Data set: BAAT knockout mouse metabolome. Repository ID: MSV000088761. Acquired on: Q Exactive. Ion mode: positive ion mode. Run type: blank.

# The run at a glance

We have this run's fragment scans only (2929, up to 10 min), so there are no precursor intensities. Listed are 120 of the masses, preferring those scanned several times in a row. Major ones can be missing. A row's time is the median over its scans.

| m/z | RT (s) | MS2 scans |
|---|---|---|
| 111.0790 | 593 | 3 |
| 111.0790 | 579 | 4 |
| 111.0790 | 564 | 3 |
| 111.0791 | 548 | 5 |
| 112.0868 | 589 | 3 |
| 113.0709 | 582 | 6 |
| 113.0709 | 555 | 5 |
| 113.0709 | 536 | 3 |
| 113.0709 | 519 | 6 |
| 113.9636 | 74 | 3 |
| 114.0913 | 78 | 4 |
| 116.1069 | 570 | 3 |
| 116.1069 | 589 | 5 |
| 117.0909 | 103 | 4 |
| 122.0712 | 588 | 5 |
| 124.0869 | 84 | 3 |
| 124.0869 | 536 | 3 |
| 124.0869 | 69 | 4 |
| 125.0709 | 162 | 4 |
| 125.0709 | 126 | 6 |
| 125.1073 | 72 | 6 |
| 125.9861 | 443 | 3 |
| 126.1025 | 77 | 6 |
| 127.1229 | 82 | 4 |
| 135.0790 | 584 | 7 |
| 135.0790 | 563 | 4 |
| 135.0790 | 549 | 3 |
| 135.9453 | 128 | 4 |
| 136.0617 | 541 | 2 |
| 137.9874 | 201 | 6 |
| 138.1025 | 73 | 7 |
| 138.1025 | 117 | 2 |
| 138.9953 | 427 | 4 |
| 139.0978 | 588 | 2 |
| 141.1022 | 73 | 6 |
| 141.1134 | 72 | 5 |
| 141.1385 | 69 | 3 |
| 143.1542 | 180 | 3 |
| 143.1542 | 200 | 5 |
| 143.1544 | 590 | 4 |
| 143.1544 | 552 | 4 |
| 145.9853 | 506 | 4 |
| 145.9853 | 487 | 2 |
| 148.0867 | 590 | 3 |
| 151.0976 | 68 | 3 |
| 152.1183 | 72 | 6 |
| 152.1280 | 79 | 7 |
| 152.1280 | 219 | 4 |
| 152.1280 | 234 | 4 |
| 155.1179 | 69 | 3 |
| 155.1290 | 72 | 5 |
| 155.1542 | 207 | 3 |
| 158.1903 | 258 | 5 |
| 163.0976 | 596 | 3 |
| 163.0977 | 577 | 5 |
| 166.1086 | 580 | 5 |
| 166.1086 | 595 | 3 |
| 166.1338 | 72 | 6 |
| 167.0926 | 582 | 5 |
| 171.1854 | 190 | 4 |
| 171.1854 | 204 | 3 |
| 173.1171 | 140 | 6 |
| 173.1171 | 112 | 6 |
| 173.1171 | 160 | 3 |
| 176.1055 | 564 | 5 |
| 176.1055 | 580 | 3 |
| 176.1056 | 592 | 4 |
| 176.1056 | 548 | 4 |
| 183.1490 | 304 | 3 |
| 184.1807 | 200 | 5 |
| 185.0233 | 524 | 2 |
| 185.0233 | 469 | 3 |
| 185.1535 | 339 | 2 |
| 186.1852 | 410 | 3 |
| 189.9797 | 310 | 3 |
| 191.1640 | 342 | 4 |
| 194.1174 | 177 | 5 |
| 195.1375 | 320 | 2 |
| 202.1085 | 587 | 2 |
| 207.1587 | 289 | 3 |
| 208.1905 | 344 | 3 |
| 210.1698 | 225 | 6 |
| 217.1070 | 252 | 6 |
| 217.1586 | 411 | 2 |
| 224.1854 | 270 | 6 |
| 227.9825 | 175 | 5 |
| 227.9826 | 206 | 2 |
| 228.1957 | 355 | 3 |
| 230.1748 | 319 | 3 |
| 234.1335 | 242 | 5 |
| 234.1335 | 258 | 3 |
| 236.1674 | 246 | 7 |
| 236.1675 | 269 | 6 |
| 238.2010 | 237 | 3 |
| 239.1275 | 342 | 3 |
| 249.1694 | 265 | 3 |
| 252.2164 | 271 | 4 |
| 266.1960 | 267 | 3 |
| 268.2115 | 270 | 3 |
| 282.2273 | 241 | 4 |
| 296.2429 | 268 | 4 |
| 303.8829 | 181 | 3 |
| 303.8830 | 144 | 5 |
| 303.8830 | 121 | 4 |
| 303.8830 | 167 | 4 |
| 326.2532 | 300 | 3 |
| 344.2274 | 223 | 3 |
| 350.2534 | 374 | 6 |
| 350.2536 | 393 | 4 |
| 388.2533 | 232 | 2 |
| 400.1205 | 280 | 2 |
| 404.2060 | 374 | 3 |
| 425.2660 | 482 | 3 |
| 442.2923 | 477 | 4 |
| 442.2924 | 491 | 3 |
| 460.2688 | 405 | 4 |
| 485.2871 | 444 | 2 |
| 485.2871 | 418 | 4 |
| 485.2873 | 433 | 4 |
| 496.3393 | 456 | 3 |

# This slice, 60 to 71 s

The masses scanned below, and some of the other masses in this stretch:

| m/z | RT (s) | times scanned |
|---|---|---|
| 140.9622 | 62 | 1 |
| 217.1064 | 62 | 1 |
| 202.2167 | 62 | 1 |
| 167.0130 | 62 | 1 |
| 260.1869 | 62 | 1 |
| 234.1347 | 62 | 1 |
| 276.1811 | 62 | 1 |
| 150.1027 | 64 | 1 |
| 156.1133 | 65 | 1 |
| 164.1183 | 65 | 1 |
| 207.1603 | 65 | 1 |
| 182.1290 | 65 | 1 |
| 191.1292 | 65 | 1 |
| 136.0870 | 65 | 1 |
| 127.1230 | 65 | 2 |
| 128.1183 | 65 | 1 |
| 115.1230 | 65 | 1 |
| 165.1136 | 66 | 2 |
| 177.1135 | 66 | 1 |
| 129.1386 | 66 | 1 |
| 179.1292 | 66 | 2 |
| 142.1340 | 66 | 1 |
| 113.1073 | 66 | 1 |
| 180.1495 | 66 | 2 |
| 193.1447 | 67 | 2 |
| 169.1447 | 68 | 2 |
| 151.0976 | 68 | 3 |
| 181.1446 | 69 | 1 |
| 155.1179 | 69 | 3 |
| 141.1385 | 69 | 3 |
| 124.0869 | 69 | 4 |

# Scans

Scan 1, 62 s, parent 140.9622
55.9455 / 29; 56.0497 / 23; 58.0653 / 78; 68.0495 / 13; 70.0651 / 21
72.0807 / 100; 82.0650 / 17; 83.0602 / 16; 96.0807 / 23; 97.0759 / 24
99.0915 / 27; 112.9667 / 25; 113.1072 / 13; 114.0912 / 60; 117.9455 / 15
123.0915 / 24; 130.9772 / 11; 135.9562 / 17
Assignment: Neutral losses: CO to 112.9667. Formula: undetermined. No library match.

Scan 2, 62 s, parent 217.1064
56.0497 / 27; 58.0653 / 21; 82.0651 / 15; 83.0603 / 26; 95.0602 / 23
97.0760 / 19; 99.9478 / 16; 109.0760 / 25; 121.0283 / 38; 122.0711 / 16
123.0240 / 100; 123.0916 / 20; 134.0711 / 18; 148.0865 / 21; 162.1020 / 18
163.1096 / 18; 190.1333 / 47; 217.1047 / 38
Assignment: By mass alone: 162.1020 C9H12N3+, 148.0865 C8H10N3+, 134.0711 C7H8N3+, 123.0916 C7H11N2+, 122.0711 C6H8N3+, 109.0760 C6H9N2+, 97.0760 C5H9N2+, 95.0602 C5H7N2+, 83.0603 C4H7N2+, 82.0651 C5H8N+, 58.0653 C3H8N+, 56.0497 C3H6N+. Formula: undetermined. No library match.

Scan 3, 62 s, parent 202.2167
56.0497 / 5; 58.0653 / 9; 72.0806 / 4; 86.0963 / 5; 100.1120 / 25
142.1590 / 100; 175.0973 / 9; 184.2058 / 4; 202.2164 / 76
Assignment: C12H28NO+; most likely C12H27NO as [M+H]+. No structure assigned. Confidence 0.93.
Peaks: 202.2164 precursor; 142.1590 C9H20N+ (loss of C3H8O); 100.1120 C6H14N+; 86.0963 C5H12N+; 58.0653 C3H8N+; 56.0497 C3H6N+
Chance of each structure for C12H27NO [M+H]+: 17% 4-(dibutylamino)butan-2-ol, CCCCN(CCCC)CCC(C)O (in silico); 83% none of these

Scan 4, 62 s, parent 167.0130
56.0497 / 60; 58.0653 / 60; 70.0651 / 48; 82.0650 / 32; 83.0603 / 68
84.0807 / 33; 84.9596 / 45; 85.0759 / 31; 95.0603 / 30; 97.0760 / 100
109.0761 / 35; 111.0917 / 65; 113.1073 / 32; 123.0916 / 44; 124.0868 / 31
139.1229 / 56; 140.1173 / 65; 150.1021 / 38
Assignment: Formula: undetermined. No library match.

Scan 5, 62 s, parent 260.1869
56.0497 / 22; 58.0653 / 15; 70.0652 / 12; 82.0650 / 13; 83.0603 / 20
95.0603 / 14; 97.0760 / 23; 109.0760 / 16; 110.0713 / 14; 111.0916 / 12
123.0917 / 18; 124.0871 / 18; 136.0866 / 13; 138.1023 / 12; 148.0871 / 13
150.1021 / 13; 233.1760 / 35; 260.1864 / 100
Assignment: Formula only (level 4): ion C14H22N5+; adduct uncertain.
Peaks: 260.1864 precursor; 233.1760 C13H21N4+ (loss of HCN); 150.1021 C8H12N3+; 148.0871 C8H10N3+; 138.1023 C7H12N3+; 136.0866 C7H10N3+; 124.0871 C6H10N3+; 123.0917 C7H11N2+; 111.0916 C6H11N2+; 110.0713 C5H8N3+; 109.0760 C6H9N2+; 97.0760 C5H9N2+; 95.0603 C5H7N2+; 83.0603 C4H7N2+; 82.0650 C5H8N+; 70.0652 C4H8N+; 58.0653 C3H8N+; 56.0497 C3H6N+

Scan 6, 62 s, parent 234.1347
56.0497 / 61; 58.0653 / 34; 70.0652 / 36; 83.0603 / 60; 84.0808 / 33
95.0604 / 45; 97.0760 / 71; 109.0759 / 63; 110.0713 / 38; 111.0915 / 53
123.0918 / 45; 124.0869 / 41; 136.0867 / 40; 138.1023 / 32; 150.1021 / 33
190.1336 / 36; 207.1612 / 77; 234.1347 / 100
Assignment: By mass alone: 150.1021 C8H12N3+, 138.1023 C7H12N3+, 136.0867 C7H10N3+, 124.0869 C6H10N3+, 123.0918 C7H11N2+, 111.0915 C6H11N2+, 110.0713 C5H8N3+, 109.0759 C6H9N2+, 97.0760 C5H9N2+, 95.0604 C5H7N2+, 84.0808 C5H10N+, 83.0603 C4H7N2+, 70.0652 C4H8N+, 58.0653 C3H8N+, 56.0497 C3H6N+. Formula: undetermined. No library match.

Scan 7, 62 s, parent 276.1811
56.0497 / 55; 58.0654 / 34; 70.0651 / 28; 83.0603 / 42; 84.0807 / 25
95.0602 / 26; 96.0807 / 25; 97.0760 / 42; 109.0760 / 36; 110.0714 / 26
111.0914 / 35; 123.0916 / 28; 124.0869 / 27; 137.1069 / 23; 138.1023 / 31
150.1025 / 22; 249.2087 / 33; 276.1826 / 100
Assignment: By mass alone: 150.1025 C8H12N3+, 138.1023 C7H12N3+, 137.1069 C8H13N2+, 124.0869 C6H10N3+, 123.0916 C7H11N2+, 111.0914 C6H11N2+, 110.0714 C5H8N3+, 109.0760 C6H9N2+, 97.0760 C5H9N2+, 96.0807 C6H10N+, 95.0602 C5H7N2+, 84.0807 C5H10N+, 83.0603 C4H7N2+, 70.0651 C4H8N+, 58.0654 C3H8N+, 56.0497 C3H6N+. Tentative formulas, best first: C14H22N5O+, score 0.10. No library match.

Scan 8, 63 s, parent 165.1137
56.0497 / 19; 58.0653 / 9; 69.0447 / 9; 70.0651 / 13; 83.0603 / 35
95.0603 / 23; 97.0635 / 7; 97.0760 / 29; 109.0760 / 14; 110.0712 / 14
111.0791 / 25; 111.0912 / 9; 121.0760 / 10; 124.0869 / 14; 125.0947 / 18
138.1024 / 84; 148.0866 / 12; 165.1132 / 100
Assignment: C8H13N4+; most likely C8H12N4 as [M+H]+. No structure assigned. Confidence 0.80.
Peaks: 165.1132 precursor; 148.0866 C8H10N3+ (loss of NH3); 138.1024 C7H12N3+ (loss of HCN); 124.0869 C6H10N3+ (loss of C2H3N); 121.0760 C7H9N2+ (loss of CH4N2); 111.0912 C6H11N2+ (loss of C2H2N2); 110.0712 C5H8N3+ (loss of C3H5N); 109.0760 C6H9N2+ (loss of C2H4N2); 97.0760 C5H9N2+ (loss of C3H4N2); 95.0603 C5H7N2+ (loss of C3H6N2); 83.0603 C4H7N2+ (loss of C4H6N2); 70.0651 C4H8N+ (loss of C4H5N3); 69.0447 C3H5N2+ (loss of C5H8N2); 58.0653 C3H8N+; 56.0497 C3H6N+
Chance of each structure for C8H12N4 [M+H]+: 8% Azobisisobutyronitrile, CC(C)(C#N)N=NC(C)(C)C#N; 7% 1,5-diazocane-1,5-dicarbonitrile, N#CN1CCCN(C#N)CCC1; 85% none of these

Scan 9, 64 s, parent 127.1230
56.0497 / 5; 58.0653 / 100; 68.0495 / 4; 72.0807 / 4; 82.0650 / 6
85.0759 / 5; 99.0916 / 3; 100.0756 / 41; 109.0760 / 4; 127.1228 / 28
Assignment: Composition C7H15N2+; not identified further. Confidence 0.99.
Peaks: 127.1228 precursor; 85.0759 C4H9N2+ (loss of C3H6); 82.0650 C5H8N+ (loss of C2H7N); 72.0807 C4H10N+ (loss of C3H5N); 58.0653 C3H8N+ (loss of C4H7N); 56.0497 C3H6N+ (loss of C4H9N)

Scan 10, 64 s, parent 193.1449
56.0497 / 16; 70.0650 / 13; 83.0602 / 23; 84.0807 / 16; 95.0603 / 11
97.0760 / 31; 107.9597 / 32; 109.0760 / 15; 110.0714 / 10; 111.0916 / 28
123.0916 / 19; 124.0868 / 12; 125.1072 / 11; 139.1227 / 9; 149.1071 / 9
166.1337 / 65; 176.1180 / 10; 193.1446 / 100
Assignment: C10H17N4+; most likely C10H16N4 as [M+H]+. No structure assigned. Confidence 0.82.
Peaks: 193.1446 precursor; 176.1180 C10H14N3+ (loss of NH3); 166.1337 C9H16N3+ (loss of HCN); 149.1071 C9H13N2+ (loss of CH4N2); 139.1227 C8H15N2+ (loss of C2H2N2); 125.1072 C7H13N2+ (loss of C3H4N2); 124.0868 C6H10N3+ (loss of C4H7N); 123.0916 C7H11N2+ (loss of C3H6N2); 111.0916 C6H11N2+ (loss of C4H6N2); 110.0714 C5H8N3+ (loss of C5H9N); 109.0760 C6H9N2+ (loss of C4H8N2); 97.0760 C5H9N2+ (loss of C5H8N2); 95.0603 C5H7N2+ (loss of C5H10N2); 84.0807 C5H10N+; 83.0602 C4H7N2+; 70.0650 C4H8N+; 56.0497 C3H6N+
Chance of each structure for C10H16N4 [M+H]+: 13% 2-[5-(cyanomethyl)-1,5-diazocan-1-yl]acetonitrile, N#CCN1CCCN(CC#N)CCC1; 11% 1,4,8,11-tetrazacyclotetradeca-1,3,8,10-tetraene, C1=NCCCN=CC=NCCCN=C1; 76% none of these

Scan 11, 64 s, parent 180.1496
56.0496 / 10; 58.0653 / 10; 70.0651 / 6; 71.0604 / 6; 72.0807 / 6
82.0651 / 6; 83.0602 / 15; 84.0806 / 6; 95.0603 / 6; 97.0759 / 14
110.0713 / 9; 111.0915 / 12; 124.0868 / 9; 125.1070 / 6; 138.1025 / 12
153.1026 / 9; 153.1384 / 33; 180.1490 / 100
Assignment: Tentative composition C10H18N3+. Confidence 0.78.
Peaks: 180.1490 precursor; 153.1384 C9H17N2+ (loss of HCN); 138.1025 C7H12N3+ (loss of C3H6); 125.1070 C7H13N2+ (loss of C3H5N); 124.0868 C6H10N3+ (loss of C4H8); 111.0915 C6H11N2+ (loss of C4H7N); 110.0713 C5H8N3+ (loss of C5H10); 97.0759 C5H9N2+ (loss of C5H9N); 95.0603 C5H7N2+ (loss of C5H11N); 84.0806 C5H10N+ (loss of C5H8N2); 83.0602 C4H7N2+ (loss of C6H11N); 82.0651 C5H8N+ (loss of C5H10N2); 72.0807 C4H10N+; 71.0604 C3H7N2+; 70.0651 C4H8N+; 58.0653 C3H8N+; 56.0496 C3H6N+

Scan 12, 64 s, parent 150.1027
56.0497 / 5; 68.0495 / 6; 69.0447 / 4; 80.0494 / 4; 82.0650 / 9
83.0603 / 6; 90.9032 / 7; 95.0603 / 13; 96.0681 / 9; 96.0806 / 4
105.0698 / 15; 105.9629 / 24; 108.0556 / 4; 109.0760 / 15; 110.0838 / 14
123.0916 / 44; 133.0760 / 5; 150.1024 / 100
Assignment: Composition C8H12N3+; not identified further. Confidence 0.97.
Peaks: 150.1024 precursor; 133.0760 C8H9N2+ (loss of NH3); 123.0916 C7H11N2+ (loss of HCN); 109.0760 C6H9N2+ (loss of C2H3N); 108.0556 C5H6N3+ (loss of C3H6); 96.0806 C6H10N+ (loss of C2H2N2); 95.0603 C5H7N2+ (loss of C3H5N); 83.0603 C4H7N2+ (loss of C4H5N); 82.0650 C5H8N+ (loss of C3H4N2); 80.0494 C5H6N+ (loss of C3H6N2); 69.0447 C3H5N2+ (loss of C5H7N); 68.0495 C4H6N+ (loss of C4H6N2); 56.0497 C3H6N+ (loss of C5H6N2)

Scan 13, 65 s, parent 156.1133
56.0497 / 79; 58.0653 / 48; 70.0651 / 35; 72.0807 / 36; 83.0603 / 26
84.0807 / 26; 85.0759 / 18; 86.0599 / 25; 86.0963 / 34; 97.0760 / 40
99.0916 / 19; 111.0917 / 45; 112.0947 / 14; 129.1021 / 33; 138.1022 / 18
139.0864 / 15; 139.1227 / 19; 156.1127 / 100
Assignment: C7H14N3O+; most likely C7H13N3O as [M+H]+. No structure assigned. Confidence 0.84.
Peaks: 156.1127 precursor; 139.0864 C7H11N2O+ (loss of NH3); 138.1022 C7H12N3+ (loss of H2O); 129.1021 C6H13N2O+ (loss of HCN); 111.0917 C6H11N2+ (loss of CH3NO); 99.0916 C5H11N2+ (loss of C2H3NO); 97.0760 C5H9N2+ (loss of C2H5NO); 86.0963 C5H12N+ (loss of C2H2N2O); 86.0599 C4H8NO+ (loss of C3H6N2); 85.0759 C4H9N2+ (loss of C3H5NO); 84.0807 C5H10N+ (loss of C2H4N2O); 83.0603 C4H7N2+ (loss of C3H7NO); 72.0807 C4H10N+ (loss of C3H4N2O); 70.0651 C4H8N+ (loss of C3H6N2O); 58.0653 C3H8N+ (loss of C4H6N2O); 56.0497 C3H6N+

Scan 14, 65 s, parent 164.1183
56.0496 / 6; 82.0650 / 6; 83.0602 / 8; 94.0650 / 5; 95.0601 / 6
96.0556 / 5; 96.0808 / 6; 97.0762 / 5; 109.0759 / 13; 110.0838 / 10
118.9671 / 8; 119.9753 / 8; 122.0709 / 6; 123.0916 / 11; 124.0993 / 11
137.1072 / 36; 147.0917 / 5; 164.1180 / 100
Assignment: C9H14N3+; most likely C9H13N3 as [M+H]+. No structure assigned. Confidence 0.82.
Peaks: 164.1180 precursor; 147.0917 C9H11N2+ (loss of NH3); 137.1072 C8H13N2+ (loss of HCN); 123.0916 C7H11N2+ (loss of C2H3N); 122.0709 C6H8N3+ (loss of C3H6); 109.0759 C6H9N2+ (loss of C3H5N); 97.0762 C5H9N2+ (loss of C4H5N); 96.0808 C6H10N+ (loss of C3H4N2); 96.0556 C4H6N3+ (loss of C5H8); 95.0601 C5H7N2+ (loss of C4H7N); 94.0650 C6H8N+ (loss of C3H6N2); 83.0602 C4H7N2+ (loss of C5H7N); 82.0650 C5H8N+ (loss of C4H6N2); 56.0496 C3H6N+

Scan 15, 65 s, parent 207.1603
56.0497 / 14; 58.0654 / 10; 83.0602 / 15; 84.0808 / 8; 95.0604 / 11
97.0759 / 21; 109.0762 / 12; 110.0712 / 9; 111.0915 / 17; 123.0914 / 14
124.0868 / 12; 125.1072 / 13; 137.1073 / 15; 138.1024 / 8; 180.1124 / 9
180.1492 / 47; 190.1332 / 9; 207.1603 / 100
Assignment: Composition C11H19N4+; not identified further. Another ion of the same compound would help confirm this. Confidence 0.98.
Peaks: 207.1603 precursor; 190.1332 C11H16N3+ (loss of NH3); 180.1492 C10H18N3+ (loss of HCN); 138.1024 C7H12N3+ (loss of C4H7N); 137.1073 C8H13N2+ (loss of C3H6N2); 125.1072 C7H13N2+ (loss of C4H6N2); 124.0868 C6H10N3+ (loss of C5H9N); 123.0914 C7H11N2+ (loss of C4H8N2); 111.0915 C6H11N2+ (loss of C5H8N2); 110.0712 C5H8N3+ (loss of C6H11N); 109.0762 C6H9N2+ (loss of C5H10N2); 97.0759 C5H9N2+; 95.0604 C5H7N2+; 84.0808 C5H10N+; 83.0602 C4H7N2+; 58.0654 C3H8N+; 56.0497 C3H6N+

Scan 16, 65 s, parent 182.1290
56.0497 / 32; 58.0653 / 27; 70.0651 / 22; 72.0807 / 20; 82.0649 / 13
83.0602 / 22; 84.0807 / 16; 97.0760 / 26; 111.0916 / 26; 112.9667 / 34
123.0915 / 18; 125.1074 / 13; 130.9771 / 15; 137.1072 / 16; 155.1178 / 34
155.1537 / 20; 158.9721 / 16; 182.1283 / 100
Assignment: Composition C9H16N3O+; not identified further. Another ion of the same compound would help confirm this. Confidence 0.94.
Peaks: 182.1283 precursor; 155.1178 C8H15N2O+ (loss of HCN); 137.1072 C8H13N2+ (loss of CH3NO); 125.1074 C7H13N2+ (loss of C2H3NO); 123.0915 C7H11N2+ (loss of C2H5NO); 111.0916 C6H11N2+ (loss of C3H5NO); 97.0760 C5H9N2+ (loss of C4H7NO); 84.0807 C5H10N+ (loss of C4H6N2O); 83.0602 C4H7N2+ (loss of C5H9NO); 82.0649 C5H8N+; 72.0807 C4H10N+; 70.0651 C4H8N+; 58.0653 C3H8N+; 56.0497 C3H6N+

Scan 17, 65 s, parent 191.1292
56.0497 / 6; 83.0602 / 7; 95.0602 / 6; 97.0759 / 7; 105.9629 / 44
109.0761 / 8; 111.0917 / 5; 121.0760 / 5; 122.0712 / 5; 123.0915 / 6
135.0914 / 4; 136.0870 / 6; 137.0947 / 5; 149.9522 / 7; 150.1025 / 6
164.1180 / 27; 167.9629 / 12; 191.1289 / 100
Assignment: Composition C10H15N4+; not identified further. Another ion of the same compound would help confirm this. Confidence 0.94.
Peaks: 191.1289 precursor; 164.1180 C9H14N3+ (loss of HCN); 150.1025 C8H12N3+ (loss of C2H3N); 137.0947 C7H11N3+•; 136.0870 C7H10N3+ (loss of C3H5N); 135.0914 C8H11N2+ (loss of C2H4N2); 123.0915 C7H11N2+ (loss of C3H4N2); 122.0712 C6H8N3+ (loss of C4H7N); 121.0760 C7H9N2+ (loss of C3H6N2); 111.0917 C6H11N2+ (loss of C4H4N2); 109.0761 C6H9N2+ (loss of C4H6N2); 97.0759 C5H9N2+ (loss of C5H6N2); 95.0602 C5H7N2+ (loss of C5H8N2); 83.0602 C4H7N2+; 56.0497 C3H6N+

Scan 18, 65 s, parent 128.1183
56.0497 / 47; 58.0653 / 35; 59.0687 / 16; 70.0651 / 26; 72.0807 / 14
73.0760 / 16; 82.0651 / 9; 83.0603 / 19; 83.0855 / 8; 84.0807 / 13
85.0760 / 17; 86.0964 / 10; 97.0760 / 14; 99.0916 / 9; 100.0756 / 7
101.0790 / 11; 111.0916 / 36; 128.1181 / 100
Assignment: Composition C6H14N3+; not identified further. Confidence 0.99.
Peaks: 128.1181 precursor; 111.0916 C6H11N2+ (loss of NH3); 99.0916 C5H11N2+ (loss of CH3N); 97.0760 C5H9N2+ (loss of CH5N); 86.0964 C5H12N+ (loss of CH2N2); 85.0760 C4H9N2+ (loss of C2H5N); 84.0807 C5H10N+ (loss of CH4N2); 83.0603 C4H7N2+ (loss of C2H7N); 82.0651 C5H8N+ (loss of CH6N2); 73.0760 C3H9N2+ (loss of C3H5N); 72.0807 C4H10N+ (loss of C2H4N2); 70.0651 C4H8N+ (loss of C2H6N2); 58.0653 C3H8N+ (loss of C3H6N2); 56.0497 C3H6N+ (loss of C3H8N2)

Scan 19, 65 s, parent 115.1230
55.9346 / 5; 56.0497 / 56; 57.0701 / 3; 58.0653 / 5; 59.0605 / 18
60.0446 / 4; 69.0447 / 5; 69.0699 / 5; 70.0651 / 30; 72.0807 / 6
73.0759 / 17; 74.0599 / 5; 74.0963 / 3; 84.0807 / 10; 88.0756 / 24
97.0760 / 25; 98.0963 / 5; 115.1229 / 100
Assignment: C6H15N2+; most likely C6H14N2 as [M+H]+. No structure assigned. Confidence 0.91.
Peaks: 115.1229 precursor; 98.0963 C6H12N+ (loss of NH3); 84.0807 C5H10N+ (loss of CH5N); 74.0963 C4H12N+ (loss of C2H3N); 73.0759 C3H9N2+ (loss of C3H6); 72.0807 C4H10N+ (loss of C2H5N); 70.0651 C4H8N+ (loss of C2H7N); 69.0699 C5H9+ (loss of CH6N2); 59.0605 C2H7N2+ (loss of C4H8); 58.0653 C3H8N+ (loss of C3H7N); 57.0701 C4H9+ (loss of C2H6N2); 56.0497 C3H6N+ (loss of C3H9N)

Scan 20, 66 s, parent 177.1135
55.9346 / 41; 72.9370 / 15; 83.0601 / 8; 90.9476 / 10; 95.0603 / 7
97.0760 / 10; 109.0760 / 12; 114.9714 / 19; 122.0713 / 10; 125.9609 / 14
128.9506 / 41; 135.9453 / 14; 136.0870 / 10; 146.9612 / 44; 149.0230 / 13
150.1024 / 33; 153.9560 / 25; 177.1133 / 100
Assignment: Tentative composition C9H13N4+. Much of the strong signal is not assigned to this ion.

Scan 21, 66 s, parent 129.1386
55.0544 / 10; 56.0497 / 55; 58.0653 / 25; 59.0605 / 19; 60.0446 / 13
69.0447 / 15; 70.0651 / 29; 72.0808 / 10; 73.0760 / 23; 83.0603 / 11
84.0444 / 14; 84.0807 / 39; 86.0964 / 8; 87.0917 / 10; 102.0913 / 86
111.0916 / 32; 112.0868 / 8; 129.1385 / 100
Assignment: C7H17N2+; most likely C7H16N2 as [M+H]+. No structure assigned. Confidence 0.85.
Peaks: 129.1385 precursor; 87.0917 C4H11N2+ (loss of C3H6); 86.0964 C5H12N+ (loss of C2H5N); 84.0807 C5H10N+ (loss of C2H7N); 73.0760 C3H9N2+ (loss of C4H8); 72.0808 C4H10N+ (loss of C3H7N); 70.0651 C4H8N+ (loss of C3H9N); 59.0605 C2H7N2+ (loss of C5H10); 58.0653 C3H8N+ (loss of C4H9N); 56.0497 C3H6N+ (loss of C4H11N); 55.0544 C4H7+ (loss of C3H10N2)

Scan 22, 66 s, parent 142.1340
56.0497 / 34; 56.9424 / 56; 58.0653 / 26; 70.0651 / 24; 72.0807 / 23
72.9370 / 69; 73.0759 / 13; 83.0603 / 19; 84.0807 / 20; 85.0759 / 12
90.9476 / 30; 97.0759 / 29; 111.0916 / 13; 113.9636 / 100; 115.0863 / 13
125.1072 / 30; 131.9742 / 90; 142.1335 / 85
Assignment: Tentative composition C7H16N3+.

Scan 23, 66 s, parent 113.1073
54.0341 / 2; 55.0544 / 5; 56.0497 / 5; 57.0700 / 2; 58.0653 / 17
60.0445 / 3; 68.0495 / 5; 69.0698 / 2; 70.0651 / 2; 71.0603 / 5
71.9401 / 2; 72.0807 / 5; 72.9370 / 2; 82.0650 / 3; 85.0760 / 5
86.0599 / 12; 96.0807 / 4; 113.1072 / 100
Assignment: C6H13N2+; most likely C6H12N2 as [M+H]+. No structure assigned. Confidence 0.94.
Peaks: 113.1072 precursor; 96.0807 C6H10N+ (loss of NH3); 85.0760 C4H9N2+ (loss of C2H4); 82.0650 C5H8N+ (loss of CH5N); 72.0807 C4H10N+ (loss of C2H3N); 71.0603 C3H7N2+ (loss of C3H6); 70.0651 C4H8N+ (loss of C2H5N); 69.0698 C5H9+ (loss of CH4N2); 68.0495 C4H6N+ (loss of C2H7N); 58.0653 C3H8N+ (loss of C3H5N); 57.0700 C4H9+ (loss of C2H4N2); 56.0497 C3H6N+ (loss of C3H7N); 55.0544 C4H7+ (loss of C2H6N2); 54.0341 C3H4N+ (loss of C3H9N)

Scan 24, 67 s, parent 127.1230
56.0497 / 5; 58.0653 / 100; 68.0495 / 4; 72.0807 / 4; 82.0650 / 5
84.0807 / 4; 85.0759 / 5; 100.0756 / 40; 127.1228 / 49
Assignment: Composition C7H15N2+; not identified further. Confidence 0.99.
Peaks: 127.1228 precursor; 85.0759 C4H9N2+ (loss of C3H6); 82.0650 C5H8N+ (loss of C2H7N); 68.0495 C4H6N+ (loss of C3H9N); 58.0653 C3H8N+ (loss of C4H7N); 56.0497 C3H6N+ (loss of C4H9N)

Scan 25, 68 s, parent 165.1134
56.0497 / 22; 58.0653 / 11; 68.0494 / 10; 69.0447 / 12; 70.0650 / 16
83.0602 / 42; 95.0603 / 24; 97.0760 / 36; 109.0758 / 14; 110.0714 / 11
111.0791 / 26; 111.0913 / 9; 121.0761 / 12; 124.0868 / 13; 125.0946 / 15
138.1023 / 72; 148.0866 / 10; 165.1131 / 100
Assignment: Composition C8H13N4+; not identified further. Confidence 1.00.
Peaks: 165.1131 precursor; 148.0866 C8H10N3+ (loss of NH3); 138.1023 C7H12N3+ (loss of HCN); 124.0868 C6H10N3+ (loss of C2H3N); 121.0761 C7H9N2+ (loss of CH4N2); 111.0913 C6H11N2+ (loss of C2H2N2); 110.0714 C5H8N3+ (loss of C3H5N); 109.0758 C6H9N2+ (loss of C2H4N2); 97.0760 C5H9N2+ (loss of C3H4N2); 95.0603 C5H7N2+ (loss of C3H6N2); 83.0602 C4H7N2+ (loss of C4H6N2); 70.0650 C4H8N+ (loss of C4H5N3); 69.0447 C3H5N2+ (loss of C5H8N2); 68.0494 C4H6N+ (loss of C4H7N3); 58.0653 C3H8N+; 56.0497 C3H6N+

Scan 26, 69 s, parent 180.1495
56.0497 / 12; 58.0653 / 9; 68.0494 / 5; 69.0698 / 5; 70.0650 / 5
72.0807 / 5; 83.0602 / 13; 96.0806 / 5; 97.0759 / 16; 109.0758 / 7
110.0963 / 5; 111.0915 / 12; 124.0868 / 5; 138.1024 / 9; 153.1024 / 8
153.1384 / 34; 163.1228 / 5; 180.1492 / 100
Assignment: Tentative composition C10H18N3+. Confidence 0.78.
Peaks: 180.1492 precursor; 163.1228 C10H15N2+ (loss of NH3); 153.1384 C9H17N2+ (loss of HCN); 138.1024 C7H12N3+ (loss of C3H6); 124.0868 C6H10N3+ (loss of C4H8); 111.0915 C6H11N2+ (loss of C4H7N); 110.0963 C7H12N+ (loss of C3H6N2); 109.0758 C6H9N2+ (loss of C4H9N); 97.0759 C5H9N2+ (loss of C5H9N); 96.0806 C6H10N+ (loss of C4H8N2); 83.0602 C4H7N2+ (loss of C6H11N); 72.0807 C4H10N+; 70.0650 C4H8N+; 69.0698 C5H9+; 68.0494 C4H6N+; 58.0653 C3H8N+; 56.0497 C3H6N+

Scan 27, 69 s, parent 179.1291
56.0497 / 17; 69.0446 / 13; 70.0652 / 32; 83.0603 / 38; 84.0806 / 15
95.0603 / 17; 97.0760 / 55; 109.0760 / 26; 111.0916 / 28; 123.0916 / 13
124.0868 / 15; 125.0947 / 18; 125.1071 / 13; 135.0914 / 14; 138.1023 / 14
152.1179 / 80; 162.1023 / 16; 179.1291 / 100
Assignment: Tentative composition C9H15N4+. Confidence 0.79.
Peaks: 179.1291 precursor; 162.1023 C9H12N3+ (loss of NH3); 152.1179 C8H14N3+ (loss of HCN); 138.1023 C7H12N3+ (loss of C2H3N); 135.0914 C8H11N2+ (loss of CH4N2); 125.1071 C7H13N2+ (loss of C2H2N2); 124.0868 C6H10N3+ (loss of C3H5N); 123.0916 C7H11N2+ (loss of C2H4N2); 111.0916 C6H11N2+ (loss of C3H4N2); 109.0760 C6H9N2+ (loss of C3H6N2); 97.0760 C5H9N2+ (loss of C4H6N2); 95.0603 C5H7N2+ (loss of C4H8N2); 84.0806 C5H10N+ (loss of C4H5N3); 83.0603 C4H7N2+ (loss of C5H8N2); 70.0652 C4H8N+; 69.0446 C3H5N2+; 56.0497 C3H6N+

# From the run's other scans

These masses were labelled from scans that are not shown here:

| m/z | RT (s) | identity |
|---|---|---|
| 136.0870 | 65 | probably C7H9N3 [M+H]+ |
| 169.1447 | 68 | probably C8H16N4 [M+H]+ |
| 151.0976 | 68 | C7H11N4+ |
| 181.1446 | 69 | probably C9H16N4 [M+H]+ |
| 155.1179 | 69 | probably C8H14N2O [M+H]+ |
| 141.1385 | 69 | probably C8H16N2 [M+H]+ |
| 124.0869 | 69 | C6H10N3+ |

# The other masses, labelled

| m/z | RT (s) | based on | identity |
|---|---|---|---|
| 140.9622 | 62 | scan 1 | unknown |
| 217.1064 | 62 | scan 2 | unknown |
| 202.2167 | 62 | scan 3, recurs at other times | probably C12H27NO [M+H]+ (perhaps background, or a peak's tail) |
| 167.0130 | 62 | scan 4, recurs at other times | unknown (perhaps background, or a peak's tail) |
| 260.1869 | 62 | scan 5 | C14H22N5+ |
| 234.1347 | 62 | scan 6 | unknown |
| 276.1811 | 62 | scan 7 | unknown |
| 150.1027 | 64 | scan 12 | C8H12N3+ |
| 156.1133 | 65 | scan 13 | probably C7H13N3O [M+H]+ |
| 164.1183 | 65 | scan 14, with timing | probably [M+H-NH3]+ of the molecule that gives 181.1446 (C9H16N4) |
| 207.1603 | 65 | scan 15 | probably C11H19N4+ |
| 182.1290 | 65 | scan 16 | probably C9H16N3O+ |
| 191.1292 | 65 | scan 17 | probably C10H15N4+ |
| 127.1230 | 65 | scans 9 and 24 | C7H15N2+ |
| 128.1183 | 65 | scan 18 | C6H14N3+ |
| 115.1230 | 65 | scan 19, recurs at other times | probably C6H14N2 [M+H]+ (perhaps background, or a peak's tail) |
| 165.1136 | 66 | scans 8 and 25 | probably C8H12N4 [M+H]+ |
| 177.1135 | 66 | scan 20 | tentatively C9H13N4+ (the spectrum may be mixed) |
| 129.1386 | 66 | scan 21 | probably C7H16N2 [M+H]+ |
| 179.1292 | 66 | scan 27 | tentatively C9H15N4+ |
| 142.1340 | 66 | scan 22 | tentatively C7H16N3+ |
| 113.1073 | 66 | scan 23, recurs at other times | probably C6H12N2 [M+H]+ (perhaps background, or a peak's tail) |
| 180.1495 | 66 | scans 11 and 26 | tentatively C10H18N3+ |
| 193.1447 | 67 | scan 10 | probably C10H16N4 [M+H]+ |

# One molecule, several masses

- At 69 s, 2 masses probably come from one molecule, C9H16N4: 181.1446 [M+H]+ and 164.1183 [M+H-NH3]+.